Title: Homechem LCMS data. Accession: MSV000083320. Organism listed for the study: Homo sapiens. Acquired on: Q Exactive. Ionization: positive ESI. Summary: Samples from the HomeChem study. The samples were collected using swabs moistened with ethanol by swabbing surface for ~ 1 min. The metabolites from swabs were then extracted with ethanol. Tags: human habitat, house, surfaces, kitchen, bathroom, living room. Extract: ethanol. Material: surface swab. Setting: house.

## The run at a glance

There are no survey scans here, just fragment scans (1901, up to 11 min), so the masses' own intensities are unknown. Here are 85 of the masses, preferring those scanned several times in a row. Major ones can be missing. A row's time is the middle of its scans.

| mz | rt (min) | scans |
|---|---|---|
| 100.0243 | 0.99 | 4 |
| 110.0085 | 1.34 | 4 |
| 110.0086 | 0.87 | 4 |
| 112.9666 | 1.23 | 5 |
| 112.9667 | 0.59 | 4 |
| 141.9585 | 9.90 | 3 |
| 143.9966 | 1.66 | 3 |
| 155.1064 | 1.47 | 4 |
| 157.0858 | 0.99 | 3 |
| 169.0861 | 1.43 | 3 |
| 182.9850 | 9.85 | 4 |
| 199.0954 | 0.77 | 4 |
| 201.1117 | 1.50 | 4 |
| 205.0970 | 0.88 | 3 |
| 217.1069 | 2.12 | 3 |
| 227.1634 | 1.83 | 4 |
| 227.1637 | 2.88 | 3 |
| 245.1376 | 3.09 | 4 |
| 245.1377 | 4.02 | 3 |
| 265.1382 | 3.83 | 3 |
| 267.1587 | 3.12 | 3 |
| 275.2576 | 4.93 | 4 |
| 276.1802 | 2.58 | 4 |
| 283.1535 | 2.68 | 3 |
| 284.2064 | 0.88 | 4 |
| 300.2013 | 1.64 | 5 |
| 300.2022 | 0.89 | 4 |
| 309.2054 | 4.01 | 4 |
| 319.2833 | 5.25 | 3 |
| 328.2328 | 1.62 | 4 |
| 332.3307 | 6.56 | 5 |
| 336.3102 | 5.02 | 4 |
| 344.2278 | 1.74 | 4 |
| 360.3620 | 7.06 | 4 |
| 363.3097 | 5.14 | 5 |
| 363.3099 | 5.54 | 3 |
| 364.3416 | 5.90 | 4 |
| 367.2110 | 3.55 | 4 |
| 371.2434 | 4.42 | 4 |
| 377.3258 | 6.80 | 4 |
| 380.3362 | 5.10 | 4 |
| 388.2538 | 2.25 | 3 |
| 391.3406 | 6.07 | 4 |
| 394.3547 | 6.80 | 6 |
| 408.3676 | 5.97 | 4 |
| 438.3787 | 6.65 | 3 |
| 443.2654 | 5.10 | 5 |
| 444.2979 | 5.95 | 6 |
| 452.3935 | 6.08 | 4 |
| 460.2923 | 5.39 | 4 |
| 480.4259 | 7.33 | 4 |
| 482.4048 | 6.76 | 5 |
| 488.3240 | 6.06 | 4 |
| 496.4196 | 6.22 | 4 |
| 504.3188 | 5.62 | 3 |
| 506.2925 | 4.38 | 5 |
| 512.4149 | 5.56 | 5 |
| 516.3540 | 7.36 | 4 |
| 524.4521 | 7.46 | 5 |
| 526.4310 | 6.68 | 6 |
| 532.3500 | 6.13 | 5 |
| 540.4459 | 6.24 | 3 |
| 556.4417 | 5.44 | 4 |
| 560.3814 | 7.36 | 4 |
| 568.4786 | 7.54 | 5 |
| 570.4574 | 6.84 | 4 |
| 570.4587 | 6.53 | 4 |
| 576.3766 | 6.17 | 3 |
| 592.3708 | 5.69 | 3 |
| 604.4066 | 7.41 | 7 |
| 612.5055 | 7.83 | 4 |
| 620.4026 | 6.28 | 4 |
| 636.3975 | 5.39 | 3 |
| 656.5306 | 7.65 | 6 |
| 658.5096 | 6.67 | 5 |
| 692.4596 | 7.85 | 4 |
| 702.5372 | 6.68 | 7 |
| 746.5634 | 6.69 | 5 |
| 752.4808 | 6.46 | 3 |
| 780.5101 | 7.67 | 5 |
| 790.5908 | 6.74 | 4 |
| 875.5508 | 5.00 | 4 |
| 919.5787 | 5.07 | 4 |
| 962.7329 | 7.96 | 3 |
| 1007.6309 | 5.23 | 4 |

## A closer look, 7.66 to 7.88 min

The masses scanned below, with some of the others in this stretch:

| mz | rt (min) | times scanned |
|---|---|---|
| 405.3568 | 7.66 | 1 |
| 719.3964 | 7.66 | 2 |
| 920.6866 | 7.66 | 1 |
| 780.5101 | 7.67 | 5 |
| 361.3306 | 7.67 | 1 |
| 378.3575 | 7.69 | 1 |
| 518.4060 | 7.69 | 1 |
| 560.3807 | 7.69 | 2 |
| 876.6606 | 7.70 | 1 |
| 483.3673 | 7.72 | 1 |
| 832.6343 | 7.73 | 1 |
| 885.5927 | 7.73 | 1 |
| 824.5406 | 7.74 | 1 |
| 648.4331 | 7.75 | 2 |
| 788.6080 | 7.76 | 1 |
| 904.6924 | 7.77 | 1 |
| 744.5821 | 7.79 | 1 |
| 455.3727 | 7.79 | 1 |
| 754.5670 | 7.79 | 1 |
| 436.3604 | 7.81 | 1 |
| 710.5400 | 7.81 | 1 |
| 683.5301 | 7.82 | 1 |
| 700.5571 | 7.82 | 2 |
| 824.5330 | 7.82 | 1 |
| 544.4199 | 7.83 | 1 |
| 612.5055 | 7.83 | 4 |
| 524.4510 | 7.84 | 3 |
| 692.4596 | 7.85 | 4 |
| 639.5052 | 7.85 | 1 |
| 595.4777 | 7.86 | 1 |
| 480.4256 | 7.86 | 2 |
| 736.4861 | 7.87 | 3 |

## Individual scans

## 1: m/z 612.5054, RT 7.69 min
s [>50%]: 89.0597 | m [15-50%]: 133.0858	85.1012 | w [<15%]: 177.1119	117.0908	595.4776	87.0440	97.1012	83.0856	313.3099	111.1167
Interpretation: Tentatively CCCCCCCCCCCCCCCCOCCOCCOCCOCCOCCOCCOCCOCCO or a related isomer (C32H66O9, [M+NH4]+). Estimated probability 0.54. Likely class: Organooxygen compounds.
Annotated peaks:
83.0856 = C6H11+
85.1012 = C6H13+
87.0440 = C4H7O2+
97.1012 = C7H13+
111.1167 = C8H15+
117.0908 = C6H13O2+
313.3099 = C20H41O2+
595.4776 = C32H67O9+ (NH3 lost)

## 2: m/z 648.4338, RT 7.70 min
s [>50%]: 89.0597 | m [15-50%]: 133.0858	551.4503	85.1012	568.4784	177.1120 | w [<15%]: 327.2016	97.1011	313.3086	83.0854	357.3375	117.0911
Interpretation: Ion C30H66NO11S+, likely [M+NH4]+ of C30H62O11S; structure open. Estimated probability 0.78.
Annotated peaks:
83.0854 = C6H11+
85.1012 = C6H13+
89.0597 = C4H9O2+
97.1011 = C7H13+
117.0911 = C6H13O2+
133.0858 = C6H13O3+
177.1120 = C8H17O4+
313.3086 = C20H41O2+
327.2016 = C14H31O8+
551.4503 = C30H63O8+ (H3NO3S lost)
Ranked candidates for C30H62O11S [M+NH4]+:
0.50 CCCCCCCCCCCCCCCCOCCOCCOCCOCCOCCOCCOCCOS(=O)(=O)O
0.50 something else

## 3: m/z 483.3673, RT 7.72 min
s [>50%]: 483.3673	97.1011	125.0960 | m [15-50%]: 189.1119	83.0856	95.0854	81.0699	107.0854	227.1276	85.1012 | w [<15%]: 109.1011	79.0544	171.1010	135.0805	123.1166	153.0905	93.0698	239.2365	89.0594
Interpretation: Tentative composition C28H51O6+. Another ion of the same compound would help confirm this. Estimated probability 0.63.
Annotated peaks:
79.0544 = C6H7+
81.0699 = C6H9+
83.0856 = C6H11+
85.1012 = C6H13+
93.0698 = C7H9+
95.0854 = C7H11+
97.1011 = C7H13+
107.0854 = C8H11+
109.1011 = C8H13+
123.1166 = C9H15+
125.0960 = C8H13O+
135.0805 = C9H11O+
153.0905 = C9H13O2+
171.1010 = C9H15O3+
189.1119 = C9H17O4+
227.1276 = C12H19O4+
239.2365 = C16H31O+
483.3673 = precursor

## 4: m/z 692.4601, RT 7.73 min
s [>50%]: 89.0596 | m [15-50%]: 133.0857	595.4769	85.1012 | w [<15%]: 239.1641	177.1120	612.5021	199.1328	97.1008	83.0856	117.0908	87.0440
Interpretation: Tentative composition C35H66NO12+. This spectrum alone may not be enough to confirm it. Estimated probability 0.56.
Annotated peaks:
83.0856 = C6H11+
85.1012 = C6H13+
87.0440 = C4H7O2+
89.0596 = C4H9O2+
97.1008 = C7H13+
117.0908 = C6H13O2+
133.0857 = C6H13O3+
177.1120 = C8H17O4+
199.1328 = C11H19O3+
239.1641 = C14H23O3+
Ranked candidates for C35H62O12 [M+NH4]+:
0.10 CCCCCCCCc1ccc(OCCOCCOCCOCCOCCOCCOCCOCCOCCOCCC(=O)O)cc1
0.03 CCCCCCCCc1ccc(OCCOCCOCCOCCOCCOCCOCCOCCOCCOCC(=O)OC)cc1
0.87 something else

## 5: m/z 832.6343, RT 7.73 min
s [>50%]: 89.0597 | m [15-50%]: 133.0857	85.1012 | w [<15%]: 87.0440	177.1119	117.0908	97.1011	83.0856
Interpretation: Tentatively CCCCCCCCCCCCCCCCOCCOCCOCCOCCOCCOCCOCCOCCOCCOCCOCCOCCOCCO or a related isomer (C42H86O14, [M+NH4]+). Estimated probability 0.52. Likely class: Organooxygen compounds.
Annotated peaks:
83.0856 = C6H11+
85.1012 = C6H13+
87.0440 = C4H7O2+
89.0597 = C4H9O2+
97.1011 = C7H13+
117.0908 = C6H13O2+
133.0857 = C6H13O3+
177.1119 = C8H17O4+

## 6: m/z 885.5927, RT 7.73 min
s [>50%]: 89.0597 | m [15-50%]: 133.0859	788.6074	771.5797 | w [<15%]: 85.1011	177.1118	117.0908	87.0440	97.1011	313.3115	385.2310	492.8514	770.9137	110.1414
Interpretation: By mass alone: 133.0859 C6H13O3+, 117.0908 C6H13O2+, 97.1011 C7H13+, 89.0597 C4H9O2+, 87.0440 C4H7O2+, 85.1011 C6H13+. Commonly read as 133.0859 (polyethylene glycol unit), 89.0597 (polyethylene glycol unit), though other structures fit.

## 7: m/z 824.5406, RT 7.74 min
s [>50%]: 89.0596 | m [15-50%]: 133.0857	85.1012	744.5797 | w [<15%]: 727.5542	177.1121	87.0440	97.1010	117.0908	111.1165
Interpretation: Ion C38H82NO15S+, likely [M+NH4]+ of C38H78O15S; structure open. Estimated probability 0.75.
Annotated peaks:
85.1012 = C6H13+
87.0440 = C4H7O2+
89.0596 = C4H9O2+
97.1010 = C7H13+
111.1165 = C8H15+
117.0908 = C6H13O2+
133.0857 = C6H13O3+
177.1121 = C8H17O4+
727.5542 = C38H79O12+ (H3NO3S lost)
Ranked candidates for C38H78O15S [M+NH4]+:
0.16 CCCCCCCCCCCCCCCCOCCOCCOCCOCCOCCOCCOCCOCCOCCOCCOCCOS(=O)(=O)O (in silico)
0.84 something else

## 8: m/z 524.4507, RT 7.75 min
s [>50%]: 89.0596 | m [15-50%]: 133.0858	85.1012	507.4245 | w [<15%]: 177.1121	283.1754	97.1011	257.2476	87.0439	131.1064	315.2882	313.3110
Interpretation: Tentatively CCCCCCCCCCCCCCCCOCCOCCOCCOCCOCCOCCO or a related isomer (C28H58O7, [M+NH4]+). Estimated probability 0.56. Likely class: Organooxygen compounds.
Annotated peaks:
85.1012 = C6H13+
87.0439 = C4H7O2+
97.1011 = C7H13+
131.1064 = C7H15O2+
257.2476 = C16H33O2+
283.1754 = C12H27O7+
507.4245 = C28H59O7+ (NH3 lost)

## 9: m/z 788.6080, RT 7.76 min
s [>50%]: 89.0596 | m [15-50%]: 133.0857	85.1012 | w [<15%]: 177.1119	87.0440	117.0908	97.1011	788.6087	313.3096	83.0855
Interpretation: Tentatively CCCCCCCCCCCCCCCCOCCOCCOCCOCCOCCOCCOCCOCCOCCOCCOCCOCCO or a related isomer (C40H82O13, [M+NH4]+). Estimated probability 0.52. Likely class: Organooxygen compounds.
Annotated peaks:
83.0855 = C6H11+
85.1012 = C6H13+
87.0440 = C4H7O2+
89.0596 = C4H9O2+
97.1011 = C7H13+
117.0908 = C6H13O2+
133.0857 = C6H13O3+
177.1119 = C8H17O4+
313.3096 = C20H41O2+
788.6087 = precursor
Ranked candidates for C40H82O13 [M+NH4]+:
0.38 CCCCCCCCCCCCCCCCOCCOCCOCCOCCOCCOCCOCCOCCOCCOCCOCCOCCO
0.05 CCCCCCCCC(CCCCCC)COCCOCCOCCOCCOCCOCCOCCOCCOCCOCCOCCOCCO
0.04 CCCCCCCCCCCCC(CC)COCCOCCOCCOCCOCCOCCOCCOCCOCCOCCOCCOCCO
0.53 something else

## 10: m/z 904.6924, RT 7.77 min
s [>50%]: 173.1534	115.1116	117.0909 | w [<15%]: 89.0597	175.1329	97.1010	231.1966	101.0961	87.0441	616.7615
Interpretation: Tentative composition C46H98NO15+. Estimated probability 0.66.
Annotated peaks:
87.0441 = C4H7O2+
89.0597 = C4H9O2+
97.1010 = C7H13+
101.0961 = C6H13O+
115.1116 = C7H15O+
117.0909 = C6H13O2+
173.1534 = C10H21O2+
175.1329 = C9H19O3+
Ranked candidates for C46H94O15 [M+NH4]+:
0.43 CCCCOCC(C)OCC(C)OCC(C)OCC(C)OCC(C)OCC(C)OCC(C)OCC(C)OCC(C)OCC(C)OCC(C)OCC(C)OCC(C)OCC(C)O
0.09 CCCCOC(C)COC(C)COC(C)COC(C)COC(C)COC(C)COC(C)COC(C)COC(C)COC(C)COC(C)COC(C)COC(C)COC(C)CO
0.48 something else

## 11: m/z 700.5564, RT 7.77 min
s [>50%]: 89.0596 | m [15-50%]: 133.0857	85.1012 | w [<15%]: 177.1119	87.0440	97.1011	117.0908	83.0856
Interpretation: Tentatively CCCCCCCCCCCCCCCCOCCOCCOCCOCCOCCOCCOCCOCCOCCOCCO or a related isomer (C36H74O11, [M+NH4]+). Estimated probability 0.51. Likely class: Organooxygen compounds.
Annotated peaks:
83.0856 = C6H11+
85.1012 = C6H13+
87.0440 = C4H7O2+
89.0596 = C4H9O2+
97.1011 = C7H13+
117.0908 = C6H13O2+
133.0857 = C6H13O3+
177.1119 = C8H17O4+

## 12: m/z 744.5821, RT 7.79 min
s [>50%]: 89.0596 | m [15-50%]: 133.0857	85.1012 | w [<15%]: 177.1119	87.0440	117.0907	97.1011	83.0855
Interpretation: Tentatively CCCCCCCCCCCCCCCCOCCOCCOCCOCCOCCOCCOCCOCCOCCOCCOCCO or a related isomer (C38H78O12, [M+NH4]+). Estimated probability 0.63. Likely class: Organooxygen compounds.
Annotated peaks:
83.0855 = C6H11+
85.1012 = C6H13+
87.0440 = C4H7O2+
89.0596 = C4H9O2+
97.1011 = C7H13+
117.0907 = C6H13O2+
133.0857 = C6H13O3+
177.1119 = C8H17O4+

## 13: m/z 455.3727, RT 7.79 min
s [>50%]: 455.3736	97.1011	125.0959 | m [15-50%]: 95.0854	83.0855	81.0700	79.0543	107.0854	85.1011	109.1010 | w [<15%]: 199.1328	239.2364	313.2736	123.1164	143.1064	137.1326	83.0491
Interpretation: Tentative composition C27H51O5+. Another ion of the same compound would help confirm this. Estimated probability 0.88.
Annotated peaks:
79.0543 = C6H7+
81.0700 = C6H9+
83.0491 = C5H7O+
83.0855 = C6H11+
85.1011 = C6H13+
95.0854 = C7H11+
97.1011 = C7H13+
107.0854 = C8H11+
109.1010 = C8H13+
123.1164 = C9H15+
125.0959 = C8H13O+
137.1326 = C10H17+
143.1064 = C8H15O2+
199.1328 = C11H19O3+
239.2364 = C16H31O+
313.2736 = C19H37O3+
455.3736 = precursor

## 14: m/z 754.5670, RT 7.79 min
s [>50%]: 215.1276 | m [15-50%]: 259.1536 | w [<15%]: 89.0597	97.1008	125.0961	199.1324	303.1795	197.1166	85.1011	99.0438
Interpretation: Formula candidates: C39H80NO12+ 0.50. Under C39H80NO12+: assigned product ions: 303.1795 C15H27O6+, 259.1536 C13H23O5+, 215.1276 C11H19O4+, 199.1324 C11H19O3+, 197.1166 C11H17O3+, 125.0961 C8H13O+, 99.0438 C5H7O2+, 97.1008 C7H13+, 89.0597 C4H9O2+, 85.1011 C6H13+.

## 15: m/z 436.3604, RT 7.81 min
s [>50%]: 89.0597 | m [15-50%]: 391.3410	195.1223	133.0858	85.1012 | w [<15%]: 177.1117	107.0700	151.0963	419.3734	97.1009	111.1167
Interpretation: Ion C23H50NO6+, likely [M+NH4]+ of C23H46O6; structure open. Estimated probability 0.79. Likely class: Carboxylic acids and derivatives.
Annotated peaks:
85.1012 = C6H13+
97.1009 = C7H13+
107.0700 = C4H11O3+
111.1167 = C8H15+
151.0963 = C6H15O4+
195.1223 = C8H19O5+
391.3410 = C22H47O5+ (CH3NO lost)
Ranked candidates for C23H46O6 [M+NH4]+:
0.14 CCCCCCCCCCCCCCOCCOCCOCCOCCOC=O (in silico)
0.86 something else

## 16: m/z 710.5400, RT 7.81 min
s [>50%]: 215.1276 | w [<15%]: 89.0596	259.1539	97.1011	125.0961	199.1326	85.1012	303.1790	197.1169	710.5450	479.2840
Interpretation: By mass alone: 125.0961 C8H13O+, 97.1011 C7H13+, 89.0596 C4H9O2+, 85.1012 C6H13+.

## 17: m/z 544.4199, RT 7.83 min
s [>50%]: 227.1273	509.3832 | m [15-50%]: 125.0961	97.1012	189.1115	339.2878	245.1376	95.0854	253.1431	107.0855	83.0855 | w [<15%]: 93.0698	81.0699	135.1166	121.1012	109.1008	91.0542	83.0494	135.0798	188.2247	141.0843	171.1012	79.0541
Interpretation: Tentative composition C30H58NO7+.
Annotated peaks:
79.0541 = C6H7+
81.0699 = C6H9+
83.0494 = C5H7O+
83.0855 = C6H11+
91.0542 = C7H7+
93.0698 = C7H9+
95.0854 = C7H11+
97.1012 = C7H13+
107.0855 = C8H11+
109.1008 = C8H13+
121.1012 = C9H13+
125.0961 = C8H13O+
135.0798 = C9H11O+
135.1166 = C10H15+
171.1012 = C9H15O3+
189.1115 = C9H17O4+
227.1273 = C12H19O4+
245.1376 = C12H21O5+
253.1431 = C14H21O4+
339.2878 = C21H39O3+
509.3832 = C30H53O6+ (H2O + NH3 lost)

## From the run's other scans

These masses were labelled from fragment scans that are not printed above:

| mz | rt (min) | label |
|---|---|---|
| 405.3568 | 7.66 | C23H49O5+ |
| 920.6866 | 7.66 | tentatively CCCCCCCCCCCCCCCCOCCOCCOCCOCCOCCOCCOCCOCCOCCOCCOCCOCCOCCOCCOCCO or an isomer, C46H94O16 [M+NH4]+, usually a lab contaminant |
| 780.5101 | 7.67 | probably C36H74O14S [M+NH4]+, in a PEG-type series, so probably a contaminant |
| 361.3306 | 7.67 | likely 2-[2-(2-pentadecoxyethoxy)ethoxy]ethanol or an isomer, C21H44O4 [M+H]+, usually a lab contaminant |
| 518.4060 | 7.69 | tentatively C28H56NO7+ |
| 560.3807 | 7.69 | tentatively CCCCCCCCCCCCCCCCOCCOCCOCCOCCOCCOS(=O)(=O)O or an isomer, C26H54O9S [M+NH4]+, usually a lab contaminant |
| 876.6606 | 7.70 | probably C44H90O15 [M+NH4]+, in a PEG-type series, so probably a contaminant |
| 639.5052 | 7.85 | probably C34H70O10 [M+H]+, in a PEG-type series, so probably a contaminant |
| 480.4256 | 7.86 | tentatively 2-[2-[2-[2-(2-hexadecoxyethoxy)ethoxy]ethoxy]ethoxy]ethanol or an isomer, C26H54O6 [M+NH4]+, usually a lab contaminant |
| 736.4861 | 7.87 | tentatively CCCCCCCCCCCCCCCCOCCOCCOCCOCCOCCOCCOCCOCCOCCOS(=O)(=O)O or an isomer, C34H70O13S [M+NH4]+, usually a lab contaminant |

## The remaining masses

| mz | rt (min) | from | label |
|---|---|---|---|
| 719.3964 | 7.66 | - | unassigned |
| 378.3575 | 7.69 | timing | probably [M+NH4]+ of the molecule that gives 361.3306 (likely 2-[2-(2-pentadecoxyethoxy)ethoxy]ethanol or an isomer), usually a lab contaminant |
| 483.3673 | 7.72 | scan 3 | tentatively C28H51O6+ |
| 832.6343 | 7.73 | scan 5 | tentatively CCCCCCCCCCCCCCCCOCCOCCOCCOCCOCCOCCOCCOCCOCCOCCOCCOCCOCCO or an isomer, C42H86O14 [M+NH4]+, usually a lab contaminant |
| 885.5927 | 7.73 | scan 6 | unassigned |
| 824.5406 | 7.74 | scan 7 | probably C38H78O15S [M+NH4]+ |
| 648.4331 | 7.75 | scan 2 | probably C30H62O11S [M+NH4]+, in a PEG-type series, so probably a contaminant |
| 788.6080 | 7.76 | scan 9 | tentatively CCCCCCCCCCCCCCCCOCCOCCOCCOCCOCCOCCOCCOCCOCCOCCOCCOCCO or an isomer, C40H82O13 [M+NH4]+, usually a lab contaminant |
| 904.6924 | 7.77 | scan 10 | tentatively C46H98NO15+ |
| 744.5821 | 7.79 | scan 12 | tentatively CCCCCCCCCCCCCCCCOCCOCCOCCOCCOCCOCCOCCOCCOCCOCCOCCO or an isomer, C38H78O12 [M+NH4]+, usually a lab contaminant |
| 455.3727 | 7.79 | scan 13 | tentatively C27H51O5+ |
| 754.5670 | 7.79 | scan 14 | unassigned |
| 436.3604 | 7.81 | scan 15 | probably C23H46O6 [M+NH4]+ |
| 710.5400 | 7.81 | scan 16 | unassigned |
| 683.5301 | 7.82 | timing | probably [M+H]+ of the molecule that gives 700.5571 (C36H74O11), usually a lab contaminant |
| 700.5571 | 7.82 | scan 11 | tentatively CCCCCCCCCCCCCCCCOCCOCCOCCOCCOCCOCCOCCOCCOCCOCCO or an isomer, C36H74O11 [M+NH4]+, usually a lab contaminant |
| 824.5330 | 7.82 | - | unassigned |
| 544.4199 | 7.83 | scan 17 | tentatively C30H58NO7+ |
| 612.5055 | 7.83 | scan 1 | tentatively CCCCCCCCCCCCCCCCOCCOCCOCCOCCOCCOCCOCCOCCO or an isomer, C32H66O9 [M+NH4]+, usually a lab contaminant |
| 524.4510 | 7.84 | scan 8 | tentatively CCCCCCCCCCCCCCCCOCCOCCOCCOCCOCCOCCO or an isomer, C28H58O7 [M+NH4]+, usually a lab contaminant |
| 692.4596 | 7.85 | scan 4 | tentatively C35H66NO12+, in a PEG-type series, so probably a contaminant |
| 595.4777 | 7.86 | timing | probably [M+H]+ of the molecule that gives 612.5055 (tentatively CCCCCCCCCCCCCCCCOCCOCCOCCOCCOCCOCCOCCOCCO or an isomer), usually a lab contaminant |

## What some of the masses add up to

- At 7.67 min, 2 masses probably come from one molecule, likely 2-[2-(2-pentadecoxyethoxy)ethoxy]ethanol or an isomer (C21H44O4), usually a lab contaminant: 361.3306 [M+H]+ and 378.3575 [M+NH4]+.
- At 7.82 min, 2 masses probably come from one molecule, tentatively CCCCCCCCCCCCCCCCOCCOCCOCCOCCOCCOCCOCCOCCOCCOCCO or an isomer (C36H74O11), usually a lab contaminant: 700.5571 [M+NH4]+ and 683.5301 [M+H]+.
- At 7.83 min, 2 masses probably come from one molecule, tentatively CCCCCCCCCCCCCCCCOCCOCCOCCOCCOCCOCCOCCOCCO or an isomer (C32H66O9), usually a lab contaminant: 612.5055 [M+NH4]+ and 595.4777 [M+H]+.